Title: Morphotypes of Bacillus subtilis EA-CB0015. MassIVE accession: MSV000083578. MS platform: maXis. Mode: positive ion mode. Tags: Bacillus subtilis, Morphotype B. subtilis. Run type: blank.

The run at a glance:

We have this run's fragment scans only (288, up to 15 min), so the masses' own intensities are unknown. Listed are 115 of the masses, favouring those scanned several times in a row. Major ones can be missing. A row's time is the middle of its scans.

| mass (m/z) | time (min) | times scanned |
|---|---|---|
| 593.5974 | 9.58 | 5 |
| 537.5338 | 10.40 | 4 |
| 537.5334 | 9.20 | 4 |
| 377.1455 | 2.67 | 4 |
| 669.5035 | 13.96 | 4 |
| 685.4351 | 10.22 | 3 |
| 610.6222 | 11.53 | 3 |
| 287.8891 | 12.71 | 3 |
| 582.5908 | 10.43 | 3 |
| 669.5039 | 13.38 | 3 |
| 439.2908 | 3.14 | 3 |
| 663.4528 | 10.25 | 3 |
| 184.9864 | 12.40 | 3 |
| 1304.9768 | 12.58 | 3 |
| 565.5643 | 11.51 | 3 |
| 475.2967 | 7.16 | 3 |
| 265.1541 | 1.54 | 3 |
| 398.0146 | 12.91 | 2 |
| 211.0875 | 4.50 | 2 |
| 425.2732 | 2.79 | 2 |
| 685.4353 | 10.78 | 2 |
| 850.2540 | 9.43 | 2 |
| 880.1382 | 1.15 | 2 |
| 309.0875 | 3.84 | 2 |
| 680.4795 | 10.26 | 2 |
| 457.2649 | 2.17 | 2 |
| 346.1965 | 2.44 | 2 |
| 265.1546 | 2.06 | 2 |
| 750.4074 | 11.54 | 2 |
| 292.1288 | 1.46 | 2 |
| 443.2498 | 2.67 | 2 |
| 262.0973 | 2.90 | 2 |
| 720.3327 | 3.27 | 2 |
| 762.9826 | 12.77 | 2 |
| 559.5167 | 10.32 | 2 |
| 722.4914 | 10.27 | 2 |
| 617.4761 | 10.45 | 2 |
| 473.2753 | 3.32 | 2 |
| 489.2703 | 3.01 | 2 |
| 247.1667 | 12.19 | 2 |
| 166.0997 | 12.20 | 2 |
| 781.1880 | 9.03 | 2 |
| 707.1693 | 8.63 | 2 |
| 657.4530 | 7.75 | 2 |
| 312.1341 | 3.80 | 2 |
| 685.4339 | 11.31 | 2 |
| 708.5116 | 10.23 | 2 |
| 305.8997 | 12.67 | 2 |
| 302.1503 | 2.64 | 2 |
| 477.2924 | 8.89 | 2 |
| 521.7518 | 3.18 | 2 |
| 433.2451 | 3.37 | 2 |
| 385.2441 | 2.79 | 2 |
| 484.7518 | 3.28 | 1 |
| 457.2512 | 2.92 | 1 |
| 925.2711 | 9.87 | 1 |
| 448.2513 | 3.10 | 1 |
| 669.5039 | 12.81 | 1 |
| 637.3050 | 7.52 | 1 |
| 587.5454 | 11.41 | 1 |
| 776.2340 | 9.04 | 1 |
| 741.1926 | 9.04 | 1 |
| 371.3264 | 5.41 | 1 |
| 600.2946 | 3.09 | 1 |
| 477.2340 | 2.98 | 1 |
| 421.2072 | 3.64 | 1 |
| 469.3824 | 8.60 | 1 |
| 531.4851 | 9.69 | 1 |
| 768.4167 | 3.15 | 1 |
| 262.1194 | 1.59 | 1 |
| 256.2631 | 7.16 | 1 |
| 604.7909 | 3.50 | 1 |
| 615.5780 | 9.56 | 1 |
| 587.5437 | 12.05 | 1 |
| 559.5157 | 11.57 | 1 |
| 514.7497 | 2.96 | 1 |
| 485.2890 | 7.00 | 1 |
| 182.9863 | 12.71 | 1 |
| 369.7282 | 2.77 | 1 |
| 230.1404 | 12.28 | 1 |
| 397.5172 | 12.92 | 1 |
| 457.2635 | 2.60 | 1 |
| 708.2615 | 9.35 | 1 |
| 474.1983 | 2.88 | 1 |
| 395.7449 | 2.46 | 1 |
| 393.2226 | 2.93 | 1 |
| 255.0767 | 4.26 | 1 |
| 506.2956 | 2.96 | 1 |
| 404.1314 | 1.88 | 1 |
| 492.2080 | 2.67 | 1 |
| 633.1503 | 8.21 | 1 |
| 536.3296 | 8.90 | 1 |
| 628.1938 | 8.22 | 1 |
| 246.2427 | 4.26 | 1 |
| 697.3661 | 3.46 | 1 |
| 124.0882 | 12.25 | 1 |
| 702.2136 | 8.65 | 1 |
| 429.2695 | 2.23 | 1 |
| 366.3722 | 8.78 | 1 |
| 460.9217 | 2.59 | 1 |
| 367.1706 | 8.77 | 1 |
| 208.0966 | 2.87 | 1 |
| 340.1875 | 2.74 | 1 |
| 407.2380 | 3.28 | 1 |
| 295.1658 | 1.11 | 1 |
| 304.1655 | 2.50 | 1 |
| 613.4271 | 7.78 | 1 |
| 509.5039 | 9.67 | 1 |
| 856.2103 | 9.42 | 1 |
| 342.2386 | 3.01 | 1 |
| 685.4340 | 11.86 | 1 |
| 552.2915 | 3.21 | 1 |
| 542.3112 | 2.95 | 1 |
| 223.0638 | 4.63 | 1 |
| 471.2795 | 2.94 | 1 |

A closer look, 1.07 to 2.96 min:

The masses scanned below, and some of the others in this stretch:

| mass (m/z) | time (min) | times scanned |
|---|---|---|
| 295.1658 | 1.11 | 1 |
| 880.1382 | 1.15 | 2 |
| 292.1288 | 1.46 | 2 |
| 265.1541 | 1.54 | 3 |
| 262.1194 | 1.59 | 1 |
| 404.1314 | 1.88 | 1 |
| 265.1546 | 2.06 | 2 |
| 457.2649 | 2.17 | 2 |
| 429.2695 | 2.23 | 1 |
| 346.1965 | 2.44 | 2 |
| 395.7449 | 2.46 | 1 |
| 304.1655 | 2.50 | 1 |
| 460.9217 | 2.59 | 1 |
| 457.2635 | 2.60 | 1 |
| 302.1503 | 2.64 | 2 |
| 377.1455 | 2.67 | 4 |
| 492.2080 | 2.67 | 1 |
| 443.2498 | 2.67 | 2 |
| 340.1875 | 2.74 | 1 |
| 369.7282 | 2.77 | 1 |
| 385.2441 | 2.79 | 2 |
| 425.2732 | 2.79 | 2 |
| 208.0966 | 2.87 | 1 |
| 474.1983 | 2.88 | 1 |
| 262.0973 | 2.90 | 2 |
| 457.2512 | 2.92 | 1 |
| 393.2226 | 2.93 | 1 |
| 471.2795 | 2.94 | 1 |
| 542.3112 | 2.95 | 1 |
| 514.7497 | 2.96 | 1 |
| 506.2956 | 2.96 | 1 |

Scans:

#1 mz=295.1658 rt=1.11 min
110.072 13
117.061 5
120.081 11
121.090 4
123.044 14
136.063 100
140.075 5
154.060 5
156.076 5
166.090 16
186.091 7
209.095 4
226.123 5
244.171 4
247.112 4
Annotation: Tentative composition C15H23N2O4+. The call may need more than this one scan. (p = 0.77).
Annotated peaks:
  m/z 120.081 C8H10N+
  m/z 123.044 C7H7O2+
  m/z 186.091 C12H12NO+
  m/z 209.095 C10H13N2O3+

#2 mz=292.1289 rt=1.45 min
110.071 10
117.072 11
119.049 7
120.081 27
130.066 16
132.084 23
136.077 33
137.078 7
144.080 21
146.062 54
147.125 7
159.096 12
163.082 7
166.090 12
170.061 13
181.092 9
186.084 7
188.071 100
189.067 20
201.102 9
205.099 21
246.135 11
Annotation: Tentatively NC(CO)C(=O)NC(Cc1c[nH]c2ccccc12)C(=O)O or a related isomer (C14H17N3O4, [M+H]+). (p = 0.65). Class: Carboxylic acids and derivatives.
Annotated peaks:
  m/z 110.071 C5H8N3+
  m/z 119.049 C8H7O+
  m/z 120.081 C8H10N+
  m/z 130.066 C9H8N+
  m/z 136.077 C8H10NO+
  m/z 144.080 C10H10N+
  m/z 170.061 C11H8NO+
  m/z 188.071 C11H10NO2+
  m/z 189.067 C10H9N2O2+
  m/z 201.102 C12H13N2O+
  m/z 205.099 C11H13N2O2+

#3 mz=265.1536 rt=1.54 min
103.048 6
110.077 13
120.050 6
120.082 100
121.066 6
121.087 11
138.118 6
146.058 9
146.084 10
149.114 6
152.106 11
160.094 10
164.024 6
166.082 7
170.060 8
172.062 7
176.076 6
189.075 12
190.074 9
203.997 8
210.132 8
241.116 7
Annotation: Tentative composition C14H21N2O3+. (p = 0.59). Class: Carboxylic acids and derivatives.
Annotated peaks:
  m/z 120.082 C8H10N+
  m/z 121.066 C8H9O+
  m/z 170.060 C11H8NO+

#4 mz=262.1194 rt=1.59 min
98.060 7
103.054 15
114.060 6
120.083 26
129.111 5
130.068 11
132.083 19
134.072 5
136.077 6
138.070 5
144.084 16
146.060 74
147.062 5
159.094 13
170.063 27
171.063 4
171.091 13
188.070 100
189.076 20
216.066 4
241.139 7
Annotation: Tentatively Glycyl-tryptophan, NCC(=O)NC(Cc1c[nH]c2ccccc12)C(=O)O or a related isomer (C13H15N3O3, [M+H]+). A better scan would help confirm this. (p = 0.66).
Annotated peaks:
  m/z 98.060 C5H8NO+
  m/z 103.054 C8H7+
  m/z 134.072 C7H8N3+
  m/z 136.077 C8H10NO+
  m/z 146.060 C9H8NO+
  m/z 159.094 C10H11N2+
  m/z 171.091 C11H11N2+
  m/z 188.070 C11H10NO2+
  m/z 216.066 C12H10NO3+

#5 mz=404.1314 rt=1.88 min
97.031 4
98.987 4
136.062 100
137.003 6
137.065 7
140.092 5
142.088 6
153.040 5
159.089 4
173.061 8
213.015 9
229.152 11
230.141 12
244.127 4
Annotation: Likely formula C14H22N5O7P ([M+H]+, ion C14H23N5O7P+). A better scan would help confirm this. (p = 0.71).
Annotated peaks:
  m/z 136.062 C5H6N5+
  m/z 142.088 C7H12NO2+
  m/z 159.089 C5H11N4O2+
  m/z 173.061 C11H9O2+
Structure candidates for C14H22N5O7P [M+H]+, most likely first:
  B-Factor, CCCCOP(=O)(O)OC1C(CO)OC(n2cnc3c(N)ncnc32)C1O: 0.25
  CCOP(=O)(OCC)OCC1OC(n2cnc3c(N)ncnc32)C(O)C1O: 0.07
  CCCCOP(=O)(O)OCC1OC(n2cnc3c(N)ncnc32)C(O)C1O: 0.03
  something else: 0.65

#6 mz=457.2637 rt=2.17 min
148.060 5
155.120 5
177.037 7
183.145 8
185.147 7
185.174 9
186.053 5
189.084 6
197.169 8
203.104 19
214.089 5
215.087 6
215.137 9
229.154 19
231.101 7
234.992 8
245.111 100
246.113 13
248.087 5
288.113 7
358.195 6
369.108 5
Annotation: Likely formula C21H36N4O7 ([M+H]+, ion C21H37N4O7+). A better scan would help confirm this. (p = 0.79).
Annotated peaks:
  m/z 148.060 C5H10NO4+
  m/z 203.104 C8H15N2O4+
  m/z 229.154 C11H21N2O3+
  m/z 245.111 C5H17N4O7+
  m/z 248.087 C8H14N3O6+
  m/z 358.195 C16H28N3O6+

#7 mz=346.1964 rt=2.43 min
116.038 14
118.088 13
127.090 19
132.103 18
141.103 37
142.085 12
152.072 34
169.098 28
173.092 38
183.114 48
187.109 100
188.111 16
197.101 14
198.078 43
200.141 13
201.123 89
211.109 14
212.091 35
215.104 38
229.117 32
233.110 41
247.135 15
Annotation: Tentative composition C15H28N3O6+. (p = 0.61).
Annotated peaks:
  m/z 118.088 C5H12NO2+
  m/z 132.103 C6H14NO2+
  m/z 141.103 C7H13N2O+
  m/z 152.072 C8H10NO2+
  m/z 169.098 C8H13N2O2+
  m/z 173.092 C7H13N2O3+
  m/z 183.114 C9H15N2O2+
  m/z 187.109 C8H15N2O3+
  m/z 198.078 C9H12NO4+
  m/z 200.141 C9H18N3O2+
  m/z 201.123 C9H17N2O3+
  m/z 211.109 C10H15N2O3+
  m/z 212.091 C10H14NO4+
  m/z 215.104 C9H15N2O4+
  m/z 229.117 C10H17N2O4+
Structure candidates for C15H27N3O6 [M+H]+, most likely first:
  Leu-Asp-Val, CC(C)CC(N)C(=O)NC(CC(=O)O)C(=O)NC(C(=O)O)C(C)C: 0.20
  Val-Asp-Ile, CCC(C)C(NC(=O)C(CC(=O)O)NC(=O)C(N)C(C)C)C(=O)O: 0.08
  Ile-Asp-Val, CCC(C)C(N)C(=O)NC(CC(=O)O)C(=O)NC(C(=O)O)C(C)C: 0.06
  Asp-Leu-Val, CC(C)CC(NC(=O)C(N)CC(=O)O)C(=O)NC(C(=O)O)C(C)C: 0.04
  something else: 0.62

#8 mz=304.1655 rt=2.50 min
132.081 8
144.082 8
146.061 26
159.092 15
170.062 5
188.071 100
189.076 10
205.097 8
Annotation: Tentatively Val-trp, CC(C)C(N)C(=O)NC(Cc1c[nH]c2ccccc12)C(=O)O or a related isomer (C16H21N3O3, [M+H]+). (p = 0.62).
Annotated peaks:
  m/z 132.081 C9H10N+
  m/z 144.082 C10H10N+
  m/z 146.061 C9H8NO+
  m/z 159.092 C10H11N2+
  m/z 188.071 C11H10NO2+
  m/z 205.097 C11H13N2O2+

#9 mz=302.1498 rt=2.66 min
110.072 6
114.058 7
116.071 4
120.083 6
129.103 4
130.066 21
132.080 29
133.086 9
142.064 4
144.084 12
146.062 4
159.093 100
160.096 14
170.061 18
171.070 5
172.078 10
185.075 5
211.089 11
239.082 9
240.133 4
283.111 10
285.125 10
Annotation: [M+H]+ of C16H19N3O3; probably trp-pro, NC(Cc1c[nH]c2ccccc12)C(=O)N1CCCC1C(=O)O or a near isomer. (p = 0.80). Class: Carboxylic acids and derivatives.
Annotated peaks:
  m/z 110.072 C5H8N3+
  m/z 116.071 C5H10NO2+
  m/z 129.103 C6H13N2O+
  m/z 130.066 C9H8N+
  m/z 132.080 C9H10N+
  m/z 142.064 C10H8N+
  m/z 159.093 C10H11N2+
  m/z 170.061 C11H8NO+
  m/z 172.078 C11H10NO+
  m/z 211.089 C13H11N2O+
  m/z 239.082 C14H11N2O2+
  m/z 285.125 C16H17N2O3+

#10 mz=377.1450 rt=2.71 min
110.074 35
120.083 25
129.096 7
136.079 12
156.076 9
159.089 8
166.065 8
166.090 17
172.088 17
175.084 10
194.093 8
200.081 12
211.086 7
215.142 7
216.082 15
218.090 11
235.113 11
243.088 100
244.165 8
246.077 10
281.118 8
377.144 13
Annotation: Tentatively Riboflavin, Cc1cc2nc3c(=O)[nH]c(=O)nc-3n(CC(O)C(O)C(O)CO)c2cc1C (C17H20N4O6, [M+H]+). (p = 0.58).
Annotated peaks:
  m/z 156.076 C6H10N3O2+
  m/z 166.065 C12H8N+
  m/z 172.088 C10H10N3+
  m/z 175.084 C5H11N4O3+
  m/z 194.093 C9H12N3O2+
  m/z 200.081 C11H10N3O+
  m/z 211.086 C13H11N2O+
  m/z 216.082 C16H10N+
  m/z 246.077 C13H12NO4+
  m/z 377.144 C17H21N4O6+ precursor
Structure candidates for C17H20N4O6 [M+H]+, most likely first:
  Riboflavin, Cc1cc2nc3c(=O)[nH]c(=O)nc-3n(CC(O)C(O)C(O)CO)c2cc1C: 0.58
  Cc1ccc2c(nc3c(=O)[nH]c(=O)nc-3n2CC(O)C(O)C(O)CO)c1C: 0.08
  Cc1cc2nc3[nH]c(=O)n(CC(O)C(O)C(O)CO)c(=O)c3nc2cc1C: 0.04
  something else: 0.30

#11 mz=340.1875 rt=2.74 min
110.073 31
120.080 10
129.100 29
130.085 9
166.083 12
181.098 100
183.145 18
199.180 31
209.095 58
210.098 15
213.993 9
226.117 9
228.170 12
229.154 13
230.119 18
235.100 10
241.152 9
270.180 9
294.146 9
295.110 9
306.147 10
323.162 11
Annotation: Tentative composition C16H26N3O5+. (p = 0.57).
Annotated peaks:
  m/z 120.080 C8H10N+
  m/z 130.085 C6H12NO2+
  m/z 166.083 C4H12N3O4+
  m/z 181.098 C9H13N2O2+
  m/z 199.180 C11H23N2O+
  m/z 228.170 C11H22N3O2+
  m/z 229.154 C11H21N2O3+
  m/z 230.119 C14H16NO2+
  m/z 270.180 C13H24N3O3+
  m/z 294.146 C14H20N3O4+
  m/z 306.147 C15H20N3O4+
  m/z 323.162 C16H23N2O5+

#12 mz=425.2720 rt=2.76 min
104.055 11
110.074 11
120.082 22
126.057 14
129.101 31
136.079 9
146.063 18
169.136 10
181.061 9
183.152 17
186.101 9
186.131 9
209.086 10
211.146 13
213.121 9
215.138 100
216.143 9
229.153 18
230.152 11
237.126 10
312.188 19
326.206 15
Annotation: Likely formula C21H36N4O5 ([M+H]+, ion C21H37N4O5+). A better scan would help confirm this. (p = 0.86).
Annotated peaks:
  m/z 120.082 C8H10N+
  m/z 126.057 C6H8NO2+
  m/z 129.101 C6H13N2O+
  m/z 181.061 C8H9N2O3+
  m/z 211.146 C11H19N2O2+
  m/z 213.121 C5H17N4O5+
  m/z 215.138 C10H19N2O3+
  m/z 237.126 C12H17N2O3+
  m/z 326.206 C16H28N3O4+
Structure candidates for C21H36N4O5 [M+H]+, most likely first:
  CCC(C)C(N)C(=O)N1CCCC1C(=O)N1CCCC1C(=O)NC(C(=O)O)C(C)C (in silico): 0.07
  CC(C)CC(N)C(=O)N1CCCC1C(=O)N1CCCC1C(=O)NC(C(=O)O)C(C)C (in silico): 0.04
  something else: 0.89

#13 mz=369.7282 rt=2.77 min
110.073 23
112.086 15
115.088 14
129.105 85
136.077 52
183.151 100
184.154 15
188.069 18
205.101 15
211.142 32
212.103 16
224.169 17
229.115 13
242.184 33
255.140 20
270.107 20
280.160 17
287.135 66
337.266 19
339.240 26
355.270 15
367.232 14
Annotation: By mass alone: 136.077 C8H10NO+, 115.088 C5H11N2O+.

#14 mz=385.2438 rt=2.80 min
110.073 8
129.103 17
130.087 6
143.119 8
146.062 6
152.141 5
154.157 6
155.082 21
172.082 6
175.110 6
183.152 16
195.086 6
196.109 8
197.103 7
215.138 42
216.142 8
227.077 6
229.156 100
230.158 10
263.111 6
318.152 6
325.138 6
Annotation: Likely formula C18H32N4O5 ([M+H]+, ion C18H33N4O5+). (p = 0.73).
Annotated peaks:
  m/z 129.103 C6H13N2O+
  m/z 130.087 C6H12NO2+
  m/z 143.119 C7H15N2O+
  m/z 155.082 C7H11N2O2+
  m/z 196.109 C9H14N3O2+
  m/z 197.103 C8H13N4O2+
  m/z 215.138 C10H19N2O3+
  m/z 227.077 C8H11N4O4+
  m/z 229.156 C11H21N2O3+

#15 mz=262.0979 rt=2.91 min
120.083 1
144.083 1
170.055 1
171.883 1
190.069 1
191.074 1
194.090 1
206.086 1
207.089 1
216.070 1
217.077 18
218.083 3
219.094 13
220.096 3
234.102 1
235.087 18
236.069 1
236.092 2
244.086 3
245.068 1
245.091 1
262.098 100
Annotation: Tentatively 10H-indolo[3,2-b]quinoline-11-carboxamide, NC(=O)c1c2ccccc2nc2c1[nH]c1ccccc12 (C16H11N3O, [M+H]+). (p = 0.51).
Annotated peaks:
  m/z 217.077 C15H9N2+
  m/z 219.094 C15H11N2+
  m/z 234.102 C15H12N3+
  m/z 235.087 C15H11N2O+
  m/z 244.086 C16H10N3+
  m/z 262.098 C16H12N3O+ precursor
Structure candidates for C16H11N3O [M+H]+, most likely first:
  10H-indolo[3,2-b]quinoline-11-carboxamide, NC(=O)c1c2ccccc2nc2c1[nH]c1ccccc12: 0.51
  something else: 0.49

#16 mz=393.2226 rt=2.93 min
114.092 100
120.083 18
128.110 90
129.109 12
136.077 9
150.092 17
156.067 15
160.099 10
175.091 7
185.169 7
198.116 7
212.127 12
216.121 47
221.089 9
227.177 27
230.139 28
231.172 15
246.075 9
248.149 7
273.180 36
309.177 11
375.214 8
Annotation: Tentative composition C17H33N2O8+. (p = 0.69).
Annotated peaks:
  m/z 114.092 C6H12NO+
  m/z 136.077 C8H10NO+
  m/z 150.092 C9H12NO+
  m/z 156.067 C7H10NO3+
  m/z 212.127 C11H18NO3+
  m/z 227.177 C12H23N2O2+
  m/z 230.139 C11H20NO4+
  m/z 231.172 C11H23N2O3+
  m/z 248.149 C11H22NO5+
  m/z 273.180 C13H25N2O4+
  m/z 375.214 C17H31N2O7+

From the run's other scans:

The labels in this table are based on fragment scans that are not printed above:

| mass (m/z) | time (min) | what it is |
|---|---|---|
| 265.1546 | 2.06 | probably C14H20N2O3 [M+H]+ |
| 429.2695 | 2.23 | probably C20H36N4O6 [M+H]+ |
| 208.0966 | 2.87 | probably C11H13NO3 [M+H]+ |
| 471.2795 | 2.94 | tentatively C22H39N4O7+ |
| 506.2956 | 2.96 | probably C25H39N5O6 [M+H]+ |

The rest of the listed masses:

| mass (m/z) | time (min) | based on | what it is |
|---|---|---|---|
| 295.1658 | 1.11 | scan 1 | tentatively C15H23N2O4+ |
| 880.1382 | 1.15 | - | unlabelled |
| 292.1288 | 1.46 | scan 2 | tentatively NC(CO)C(=O)NC(Cc1c[nH]c2ccccc12)C(=O)O or an isomer, C14H17N3O4 [M+H]+ |
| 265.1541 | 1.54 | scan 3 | tentatively C14H21N2O3+ |
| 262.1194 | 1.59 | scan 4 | tentatively Glycyl-tryptophan or an isomer, C13H15N3O3 [M+H]+ |
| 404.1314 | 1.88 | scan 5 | probably C14H22N5O7P [M+H]+ |
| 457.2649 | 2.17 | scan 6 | probably C21H36N4O7 [M+H]+ |
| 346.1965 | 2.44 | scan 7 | tentatively C15H28N3O6+ |
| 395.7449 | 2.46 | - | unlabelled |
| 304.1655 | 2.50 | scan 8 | tentatively Val-trp or an isomer, C16H21N3O3 [M+H]+ |
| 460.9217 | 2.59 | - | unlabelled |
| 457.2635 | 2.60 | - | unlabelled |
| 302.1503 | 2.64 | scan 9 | likely trp-pro or an isomer, C16H19N3O3 [M+H]+ |
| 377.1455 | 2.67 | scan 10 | tentatively Riboflavin, C17H20N4O6 [M+H]+ |
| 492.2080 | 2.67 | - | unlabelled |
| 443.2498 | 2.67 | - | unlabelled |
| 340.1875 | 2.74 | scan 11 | tentatively C16H26N3O5+ |
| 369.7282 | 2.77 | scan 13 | unlabelled |
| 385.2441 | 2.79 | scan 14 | probably C18H32N4O5 [M+H]+ |
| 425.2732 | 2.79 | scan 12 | probably C21H36N4O5 [M+H]+ |
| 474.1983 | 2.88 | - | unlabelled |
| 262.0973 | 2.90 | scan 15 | tentatively 10H-indolo[3,2-b]quinoline-11-carboxamide, C16H11N3O [M+H]+ |
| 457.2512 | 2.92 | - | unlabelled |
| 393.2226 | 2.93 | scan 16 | tentatively C17H33N2O8+ |
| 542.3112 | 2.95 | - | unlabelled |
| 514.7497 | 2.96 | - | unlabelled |